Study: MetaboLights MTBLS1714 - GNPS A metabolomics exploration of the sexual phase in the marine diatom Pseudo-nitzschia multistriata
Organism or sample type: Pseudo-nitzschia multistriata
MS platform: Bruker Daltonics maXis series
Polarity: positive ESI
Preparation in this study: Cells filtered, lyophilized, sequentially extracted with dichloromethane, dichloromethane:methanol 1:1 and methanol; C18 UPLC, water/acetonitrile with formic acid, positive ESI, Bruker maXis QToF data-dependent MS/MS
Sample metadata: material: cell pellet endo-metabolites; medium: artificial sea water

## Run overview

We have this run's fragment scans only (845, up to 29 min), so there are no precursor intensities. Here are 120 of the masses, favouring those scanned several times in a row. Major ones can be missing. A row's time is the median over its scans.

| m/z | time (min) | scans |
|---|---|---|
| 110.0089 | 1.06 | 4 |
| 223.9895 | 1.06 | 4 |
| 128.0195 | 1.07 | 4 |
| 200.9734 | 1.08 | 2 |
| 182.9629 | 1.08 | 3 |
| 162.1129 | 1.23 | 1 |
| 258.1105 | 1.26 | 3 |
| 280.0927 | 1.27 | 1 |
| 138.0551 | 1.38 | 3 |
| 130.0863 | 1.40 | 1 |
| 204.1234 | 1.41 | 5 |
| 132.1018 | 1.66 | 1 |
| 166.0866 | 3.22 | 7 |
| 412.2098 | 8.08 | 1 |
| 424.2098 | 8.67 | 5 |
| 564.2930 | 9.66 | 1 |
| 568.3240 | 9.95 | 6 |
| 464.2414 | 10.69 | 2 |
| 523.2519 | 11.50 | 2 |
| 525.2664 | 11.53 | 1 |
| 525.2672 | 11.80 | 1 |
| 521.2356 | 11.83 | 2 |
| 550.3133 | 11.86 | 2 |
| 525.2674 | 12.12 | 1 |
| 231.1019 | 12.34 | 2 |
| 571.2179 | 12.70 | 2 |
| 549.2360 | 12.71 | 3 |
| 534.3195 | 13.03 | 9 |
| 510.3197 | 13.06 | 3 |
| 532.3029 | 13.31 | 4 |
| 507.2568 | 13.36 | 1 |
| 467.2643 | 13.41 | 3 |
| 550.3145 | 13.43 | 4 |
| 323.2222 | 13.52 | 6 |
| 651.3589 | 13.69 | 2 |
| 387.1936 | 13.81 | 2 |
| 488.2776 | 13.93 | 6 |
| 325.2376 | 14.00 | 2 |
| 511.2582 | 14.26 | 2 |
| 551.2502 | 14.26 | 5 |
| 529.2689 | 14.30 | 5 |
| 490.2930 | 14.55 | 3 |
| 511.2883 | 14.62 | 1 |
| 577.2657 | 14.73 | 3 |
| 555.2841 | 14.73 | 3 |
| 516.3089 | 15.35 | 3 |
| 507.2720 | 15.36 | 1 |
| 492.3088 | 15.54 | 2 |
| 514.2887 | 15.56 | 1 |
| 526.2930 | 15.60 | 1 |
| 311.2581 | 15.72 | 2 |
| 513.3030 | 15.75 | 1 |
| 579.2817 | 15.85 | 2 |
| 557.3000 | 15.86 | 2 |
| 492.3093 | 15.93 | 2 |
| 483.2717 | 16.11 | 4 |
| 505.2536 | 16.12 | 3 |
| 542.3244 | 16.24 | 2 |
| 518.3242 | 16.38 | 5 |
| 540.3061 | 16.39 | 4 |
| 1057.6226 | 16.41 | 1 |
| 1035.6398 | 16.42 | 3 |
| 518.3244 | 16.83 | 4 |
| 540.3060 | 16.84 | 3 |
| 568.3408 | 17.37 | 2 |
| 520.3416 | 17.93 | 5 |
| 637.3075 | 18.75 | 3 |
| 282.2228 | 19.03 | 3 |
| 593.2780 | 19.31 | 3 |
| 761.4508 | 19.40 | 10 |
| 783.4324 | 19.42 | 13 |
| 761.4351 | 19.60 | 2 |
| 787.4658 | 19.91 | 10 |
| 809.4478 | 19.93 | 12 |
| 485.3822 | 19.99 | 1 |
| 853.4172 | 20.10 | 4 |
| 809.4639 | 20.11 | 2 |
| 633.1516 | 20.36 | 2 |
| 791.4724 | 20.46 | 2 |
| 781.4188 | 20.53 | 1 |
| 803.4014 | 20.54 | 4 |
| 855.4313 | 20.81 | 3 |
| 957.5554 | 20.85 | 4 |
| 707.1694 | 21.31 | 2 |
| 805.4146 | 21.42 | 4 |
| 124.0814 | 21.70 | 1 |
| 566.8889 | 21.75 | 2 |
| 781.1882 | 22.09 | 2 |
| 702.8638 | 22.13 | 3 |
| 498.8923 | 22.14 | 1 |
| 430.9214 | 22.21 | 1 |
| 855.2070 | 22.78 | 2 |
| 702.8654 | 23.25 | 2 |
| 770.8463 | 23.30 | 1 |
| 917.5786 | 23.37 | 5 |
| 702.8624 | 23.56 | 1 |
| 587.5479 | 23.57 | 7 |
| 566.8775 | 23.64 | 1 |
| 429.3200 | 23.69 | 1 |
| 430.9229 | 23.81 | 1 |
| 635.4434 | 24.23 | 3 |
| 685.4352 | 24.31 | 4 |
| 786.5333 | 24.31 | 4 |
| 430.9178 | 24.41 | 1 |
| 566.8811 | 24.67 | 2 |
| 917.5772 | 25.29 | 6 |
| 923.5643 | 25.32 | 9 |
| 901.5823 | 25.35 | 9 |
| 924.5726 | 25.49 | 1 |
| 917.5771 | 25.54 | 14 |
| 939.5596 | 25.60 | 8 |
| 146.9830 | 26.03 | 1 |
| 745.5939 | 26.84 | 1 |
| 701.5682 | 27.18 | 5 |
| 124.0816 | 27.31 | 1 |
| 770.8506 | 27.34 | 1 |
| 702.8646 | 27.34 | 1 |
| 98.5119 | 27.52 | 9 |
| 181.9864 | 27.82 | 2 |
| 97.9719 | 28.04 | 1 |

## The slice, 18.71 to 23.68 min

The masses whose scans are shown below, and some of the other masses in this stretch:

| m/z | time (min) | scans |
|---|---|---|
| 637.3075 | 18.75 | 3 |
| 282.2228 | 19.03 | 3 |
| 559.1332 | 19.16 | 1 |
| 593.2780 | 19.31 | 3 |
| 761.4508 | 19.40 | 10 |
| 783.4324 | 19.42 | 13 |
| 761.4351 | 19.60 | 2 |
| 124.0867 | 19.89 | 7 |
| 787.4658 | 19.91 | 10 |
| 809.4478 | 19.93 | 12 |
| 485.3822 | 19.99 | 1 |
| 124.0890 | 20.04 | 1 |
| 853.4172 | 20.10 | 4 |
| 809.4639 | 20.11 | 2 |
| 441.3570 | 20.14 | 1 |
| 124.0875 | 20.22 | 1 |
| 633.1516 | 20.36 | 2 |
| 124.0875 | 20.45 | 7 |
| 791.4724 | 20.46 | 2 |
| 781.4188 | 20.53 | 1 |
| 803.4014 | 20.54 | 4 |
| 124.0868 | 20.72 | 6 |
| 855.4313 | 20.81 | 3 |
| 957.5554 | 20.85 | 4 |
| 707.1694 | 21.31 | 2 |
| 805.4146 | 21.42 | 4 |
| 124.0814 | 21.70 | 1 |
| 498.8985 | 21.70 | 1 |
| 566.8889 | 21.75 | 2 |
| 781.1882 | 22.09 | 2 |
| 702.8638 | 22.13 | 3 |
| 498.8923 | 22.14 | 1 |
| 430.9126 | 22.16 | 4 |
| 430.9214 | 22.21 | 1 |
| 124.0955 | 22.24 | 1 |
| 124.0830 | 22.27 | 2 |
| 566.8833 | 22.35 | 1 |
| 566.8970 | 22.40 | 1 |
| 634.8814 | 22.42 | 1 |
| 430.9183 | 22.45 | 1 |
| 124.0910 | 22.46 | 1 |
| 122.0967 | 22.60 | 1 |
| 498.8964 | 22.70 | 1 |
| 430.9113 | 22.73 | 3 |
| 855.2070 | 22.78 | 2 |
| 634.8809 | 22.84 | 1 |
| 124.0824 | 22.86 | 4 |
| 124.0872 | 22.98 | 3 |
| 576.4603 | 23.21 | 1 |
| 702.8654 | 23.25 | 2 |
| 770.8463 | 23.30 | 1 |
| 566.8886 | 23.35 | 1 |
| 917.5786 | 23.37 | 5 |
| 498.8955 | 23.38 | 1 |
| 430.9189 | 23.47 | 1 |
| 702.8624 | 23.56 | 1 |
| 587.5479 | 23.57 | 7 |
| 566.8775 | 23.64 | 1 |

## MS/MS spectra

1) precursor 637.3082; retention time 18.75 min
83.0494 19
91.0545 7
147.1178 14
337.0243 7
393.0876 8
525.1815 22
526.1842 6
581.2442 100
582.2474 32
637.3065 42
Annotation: Ion formula probably C33H51O8P2+. (p = 0.70).
Assigned peaks: 83.0494 C5H7O+ | 91.0545 C7H7+ | 147.1178 C11H15+ | 337.0243 C11H15O8P2+ | 393.0876 C15H23O8P2+ | 525.1815 C25H35O8P2+ | 581.2442 C29H43O8P2+ (C4H8 lost) | 637.3065 precursor
Chance of each structure for C33H50O8P2 [M+H]+: CC(C)(C)c1ccc(OP2(=O)OCC3(CO2)COP(=O)(Oc2ccc(C(C)(C)C)cc2C(C)(C)C)OC3)c(C(C)(C)C)c1 (0.48) | none of these (0.52)

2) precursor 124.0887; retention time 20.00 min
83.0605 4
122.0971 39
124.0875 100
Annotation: Ion formula probably C6H10N3+.

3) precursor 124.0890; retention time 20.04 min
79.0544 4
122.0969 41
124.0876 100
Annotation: Likely formula C6H9N3 ([M+H]+, ion C6H10N3+).

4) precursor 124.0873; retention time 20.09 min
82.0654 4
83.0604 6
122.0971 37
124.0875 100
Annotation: Ion formula probably C6H10N3+.

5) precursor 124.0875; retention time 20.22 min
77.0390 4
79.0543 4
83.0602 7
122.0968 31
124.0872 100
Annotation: Ion formula probably C6H10N3+.

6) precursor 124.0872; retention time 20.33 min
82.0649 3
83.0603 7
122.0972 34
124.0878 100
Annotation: Likely formula C6H9N3 ([M+H]+, ion C6H10N3+).

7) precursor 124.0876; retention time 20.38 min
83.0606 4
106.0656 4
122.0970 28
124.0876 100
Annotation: Likely formula C6H9N3 ([M+H]+, ion C6H10N3+).

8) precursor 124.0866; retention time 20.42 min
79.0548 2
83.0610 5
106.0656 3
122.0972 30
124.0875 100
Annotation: Likely formula C6H9N3 ([M+H]+, ion C6H10N3+).

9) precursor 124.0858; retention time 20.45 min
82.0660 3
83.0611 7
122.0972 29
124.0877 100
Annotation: Likely formula C6H9N3 ([M+H]+, ion C6H10N3+).

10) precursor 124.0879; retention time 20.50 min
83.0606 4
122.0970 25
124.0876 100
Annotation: Ion formula probably C6H10N3+.

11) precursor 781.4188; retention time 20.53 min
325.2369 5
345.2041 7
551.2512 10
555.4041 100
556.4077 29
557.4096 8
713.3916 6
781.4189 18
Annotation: Ion formula probably C44H61O12+. This ion alone may not settle the call. (p = 0.64).
Assigned peaks: 325.2369 C19H33O4+ | 551.2512 C28H39O11+ | 555.4041 C35H55O5+ | 713.3916 C40H57O11+ (C4H4O lost) | 781.4189 precursor

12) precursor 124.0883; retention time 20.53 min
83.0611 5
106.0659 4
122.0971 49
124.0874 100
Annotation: Likely formula C6H9N3 ([M+H]+, ion C6H10N3+).

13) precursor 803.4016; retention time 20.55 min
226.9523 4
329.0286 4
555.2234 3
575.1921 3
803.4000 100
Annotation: Ion formula probably C44H60NaO12+. This scan alone may not settle the call. (p = 0.73).
Assigned peaks: 575.1921 C30H32NaO10+ | 803.4000 precursor

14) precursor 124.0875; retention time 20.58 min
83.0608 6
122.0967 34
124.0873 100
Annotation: Ion formula probably C6H10N3+.

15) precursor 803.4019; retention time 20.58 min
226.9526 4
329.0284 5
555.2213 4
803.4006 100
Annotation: Ion formula probably C44H60NaO12+. This scan alone may not settle the call. (p = 0.76)

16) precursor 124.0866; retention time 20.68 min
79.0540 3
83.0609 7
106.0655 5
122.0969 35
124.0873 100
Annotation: Likely formula C6H9N3 ([M+H]+, ion C6H10N3+).

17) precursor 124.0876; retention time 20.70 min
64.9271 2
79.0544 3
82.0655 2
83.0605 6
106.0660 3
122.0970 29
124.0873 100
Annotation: Ion formula probably C6H10N3+.

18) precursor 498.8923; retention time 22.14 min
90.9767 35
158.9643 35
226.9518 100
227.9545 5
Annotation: Reads as inorganic or metal-containing ion. (p = 0.80)

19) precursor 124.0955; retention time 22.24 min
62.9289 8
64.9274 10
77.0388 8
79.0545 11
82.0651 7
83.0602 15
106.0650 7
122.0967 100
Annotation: No confident match or formula.

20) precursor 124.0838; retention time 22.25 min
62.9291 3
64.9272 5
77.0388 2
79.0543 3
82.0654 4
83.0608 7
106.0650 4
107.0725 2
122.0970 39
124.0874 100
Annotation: No annotation.

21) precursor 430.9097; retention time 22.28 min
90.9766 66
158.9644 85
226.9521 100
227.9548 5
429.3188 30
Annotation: Reads as salt cluster ion. (p = 0.80)

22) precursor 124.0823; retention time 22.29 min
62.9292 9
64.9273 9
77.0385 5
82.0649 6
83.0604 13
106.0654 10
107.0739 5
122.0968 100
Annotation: Not annotated.

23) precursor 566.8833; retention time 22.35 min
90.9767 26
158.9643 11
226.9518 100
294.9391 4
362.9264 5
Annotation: Reads as inorganic or metal-containing ion. (p = 0.80)

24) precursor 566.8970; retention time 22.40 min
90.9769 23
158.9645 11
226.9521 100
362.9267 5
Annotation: Reads as inorganic or metal-containing ion. (p = 0.80)

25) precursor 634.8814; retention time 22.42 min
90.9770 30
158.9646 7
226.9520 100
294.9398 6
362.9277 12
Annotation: Reads as inorganic or metal-containing ion. (p = 0.80)

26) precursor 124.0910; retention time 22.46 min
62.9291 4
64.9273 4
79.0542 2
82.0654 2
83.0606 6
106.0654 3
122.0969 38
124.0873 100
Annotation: Not annotated.

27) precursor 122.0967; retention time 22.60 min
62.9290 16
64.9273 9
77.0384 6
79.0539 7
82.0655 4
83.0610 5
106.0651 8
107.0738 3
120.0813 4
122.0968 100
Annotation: Likely formula C8H11N ([M+H]+, ion C8H12N+).

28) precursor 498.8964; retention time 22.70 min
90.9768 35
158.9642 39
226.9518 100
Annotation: Reads as inorganic or metal-containing ion. (p = 0.80)

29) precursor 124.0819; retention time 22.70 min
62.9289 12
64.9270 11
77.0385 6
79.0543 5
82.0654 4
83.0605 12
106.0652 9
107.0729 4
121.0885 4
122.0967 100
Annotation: No confident match or formula.

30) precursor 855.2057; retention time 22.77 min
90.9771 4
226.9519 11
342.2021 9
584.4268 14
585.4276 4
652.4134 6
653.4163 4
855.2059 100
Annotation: Reads as siloxane background ion. This scan alone may not settle the call. (p = 0.93)

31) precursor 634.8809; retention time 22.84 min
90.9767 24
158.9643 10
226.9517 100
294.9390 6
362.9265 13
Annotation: Reads as salt cluster ion. (p = 0.80)

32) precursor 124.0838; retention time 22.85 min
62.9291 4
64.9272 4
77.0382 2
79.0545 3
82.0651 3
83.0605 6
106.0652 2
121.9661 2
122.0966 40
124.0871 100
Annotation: No confident match or formula.

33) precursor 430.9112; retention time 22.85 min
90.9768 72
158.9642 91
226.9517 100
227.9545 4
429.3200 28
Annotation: Reads as salt cluster ion. (p = 0.80)

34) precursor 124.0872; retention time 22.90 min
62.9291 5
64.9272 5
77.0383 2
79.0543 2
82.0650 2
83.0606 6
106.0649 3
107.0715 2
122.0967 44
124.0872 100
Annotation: Ion formula probably C6H10N3+.

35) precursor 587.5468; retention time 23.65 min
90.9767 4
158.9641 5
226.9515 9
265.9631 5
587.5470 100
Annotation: Reads as inorganic or metal-containing ion. (p = 0.65)

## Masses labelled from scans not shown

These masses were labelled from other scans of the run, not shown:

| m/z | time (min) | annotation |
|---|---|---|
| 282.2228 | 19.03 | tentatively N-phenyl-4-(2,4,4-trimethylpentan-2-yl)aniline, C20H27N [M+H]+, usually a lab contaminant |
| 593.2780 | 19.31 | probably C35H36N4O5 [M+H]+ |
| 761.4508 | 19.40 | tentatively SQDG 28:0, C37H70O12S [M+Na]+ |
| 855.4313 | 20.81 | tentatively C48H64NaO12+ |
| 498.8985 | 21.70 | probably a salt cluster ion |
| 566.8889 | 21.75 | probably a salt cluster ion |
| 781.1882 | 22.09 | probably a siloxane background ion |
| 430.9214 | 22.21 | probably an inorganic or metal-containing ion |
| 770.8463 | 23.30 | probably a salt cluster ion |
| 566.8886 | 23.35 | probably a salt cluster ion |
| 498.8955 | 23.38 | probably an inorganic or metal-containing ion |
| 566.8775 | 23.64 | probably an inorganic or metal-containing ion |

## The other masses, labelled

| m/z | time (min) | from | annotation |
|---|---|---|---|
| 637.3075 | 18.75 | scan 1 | tentatively C33H51O8P2+ |
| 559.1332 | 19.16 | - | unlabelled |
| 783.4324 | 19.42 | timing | probably [M+2Na-H]+ of the molecule that gives 761.4508 (tentatively SQDG 28:0) |
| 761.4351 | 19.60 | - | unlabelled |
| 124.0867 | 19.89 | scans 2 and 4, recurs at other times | tentatively C6H10N3+ (perhaps background, or a peak's tail) |
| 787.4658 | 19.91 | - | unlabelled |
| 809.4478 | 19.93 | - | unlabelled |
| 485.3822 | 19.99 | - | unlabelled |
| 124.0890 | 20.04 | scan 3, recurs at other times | probably C6H9N3 [M+H]+ (perhaps background, or a peak's tail) |
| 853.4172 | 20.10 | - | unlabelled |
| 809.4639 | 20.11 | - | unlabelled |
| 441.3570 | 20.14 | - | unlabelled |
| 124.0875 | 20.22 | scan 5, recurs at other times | tentatively C6H10N3+ (perhaps background, or a peak's tail) |
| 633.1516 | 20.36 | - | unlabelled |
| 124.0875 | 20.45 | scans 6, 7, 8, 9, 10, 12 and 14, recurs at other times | probably C6H9N3 [M+H]+ (perhaps background, or a peak's tail) |
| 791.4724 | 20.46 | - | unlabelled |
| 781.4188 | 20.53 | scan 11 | tentatively C44H61O12+ |
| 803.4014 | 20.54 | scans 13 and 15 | tentatively C44H60NaO12+ |
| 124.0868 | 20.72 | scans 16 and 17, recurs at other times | probably C6H9N3 [M+H]+ (perhaps background, or a peak's tail) |
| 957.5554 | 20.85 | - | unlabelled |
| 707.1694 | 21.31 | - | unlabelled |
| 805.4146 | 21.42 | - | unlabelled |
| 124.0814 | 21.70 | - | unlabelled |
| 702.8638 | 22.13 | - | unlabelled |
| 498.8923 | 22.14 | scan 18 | probably an inorganic or metal-containing ion |
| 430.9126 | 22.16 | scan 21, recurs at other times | probably a salt cluster ion (perhaps background, or a peak's tail) |
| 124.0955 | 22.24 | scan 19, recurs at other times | unlabelled (perhaps background, or a peak's tail) |
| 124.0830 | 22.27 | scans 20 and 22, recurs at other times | unlabelled (perhaps background, or a peak's tail) |
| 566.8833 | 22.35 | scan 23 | probably an inorganic or metal-containing ion |
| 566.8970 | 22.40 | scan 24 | probably an inorganic or metal-containing ion |
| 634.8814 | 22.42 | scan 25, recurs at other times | probably an inorganic or metal-containing ion (perhaps background, or a peak's tail) |
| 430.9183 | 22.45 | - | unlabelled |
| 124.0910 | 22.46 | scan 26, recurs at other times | unlabelled (perhaps background, or a peak's tail) |
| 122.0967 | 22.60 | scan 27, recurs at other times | probably C8H11N [M+H]+ (perhaps background, or a peak's tail) |
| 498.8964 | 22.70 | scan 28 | probably an inorganic or metal-containing ion |
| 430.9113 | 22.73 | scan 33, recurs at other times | probably a salt cluster ion (perhaps background, or a peak's tail) |
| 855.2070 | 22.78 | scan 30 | probably a siloxane background ion |
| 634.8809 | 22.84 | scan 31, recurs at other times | probably a salt cluster ion (perhaps background, or a peak's tail) |
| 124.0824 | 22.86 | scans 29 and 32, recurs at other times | unlabelled (perhaps background, or a peak's tail) |
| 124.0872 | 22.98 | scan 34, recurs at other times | tentatively C6H10N3+ (perhaps background, or a peak's tail) |
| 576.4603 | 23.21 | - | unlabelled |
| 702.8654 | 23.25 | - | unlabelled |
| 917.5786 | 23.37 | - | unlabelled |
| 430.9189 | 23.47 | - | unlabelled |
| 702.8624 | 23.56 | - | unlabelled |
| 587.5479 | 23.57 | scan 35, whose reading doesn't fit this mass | unlabelled |

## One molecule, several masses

- At 19.40 min, 2 masses probably come from one molecule, tentatively SQDG 28:0 (C37H70O12S): 761.4508 [M+Na]+ and 783.4324 [M+2Na-H]+.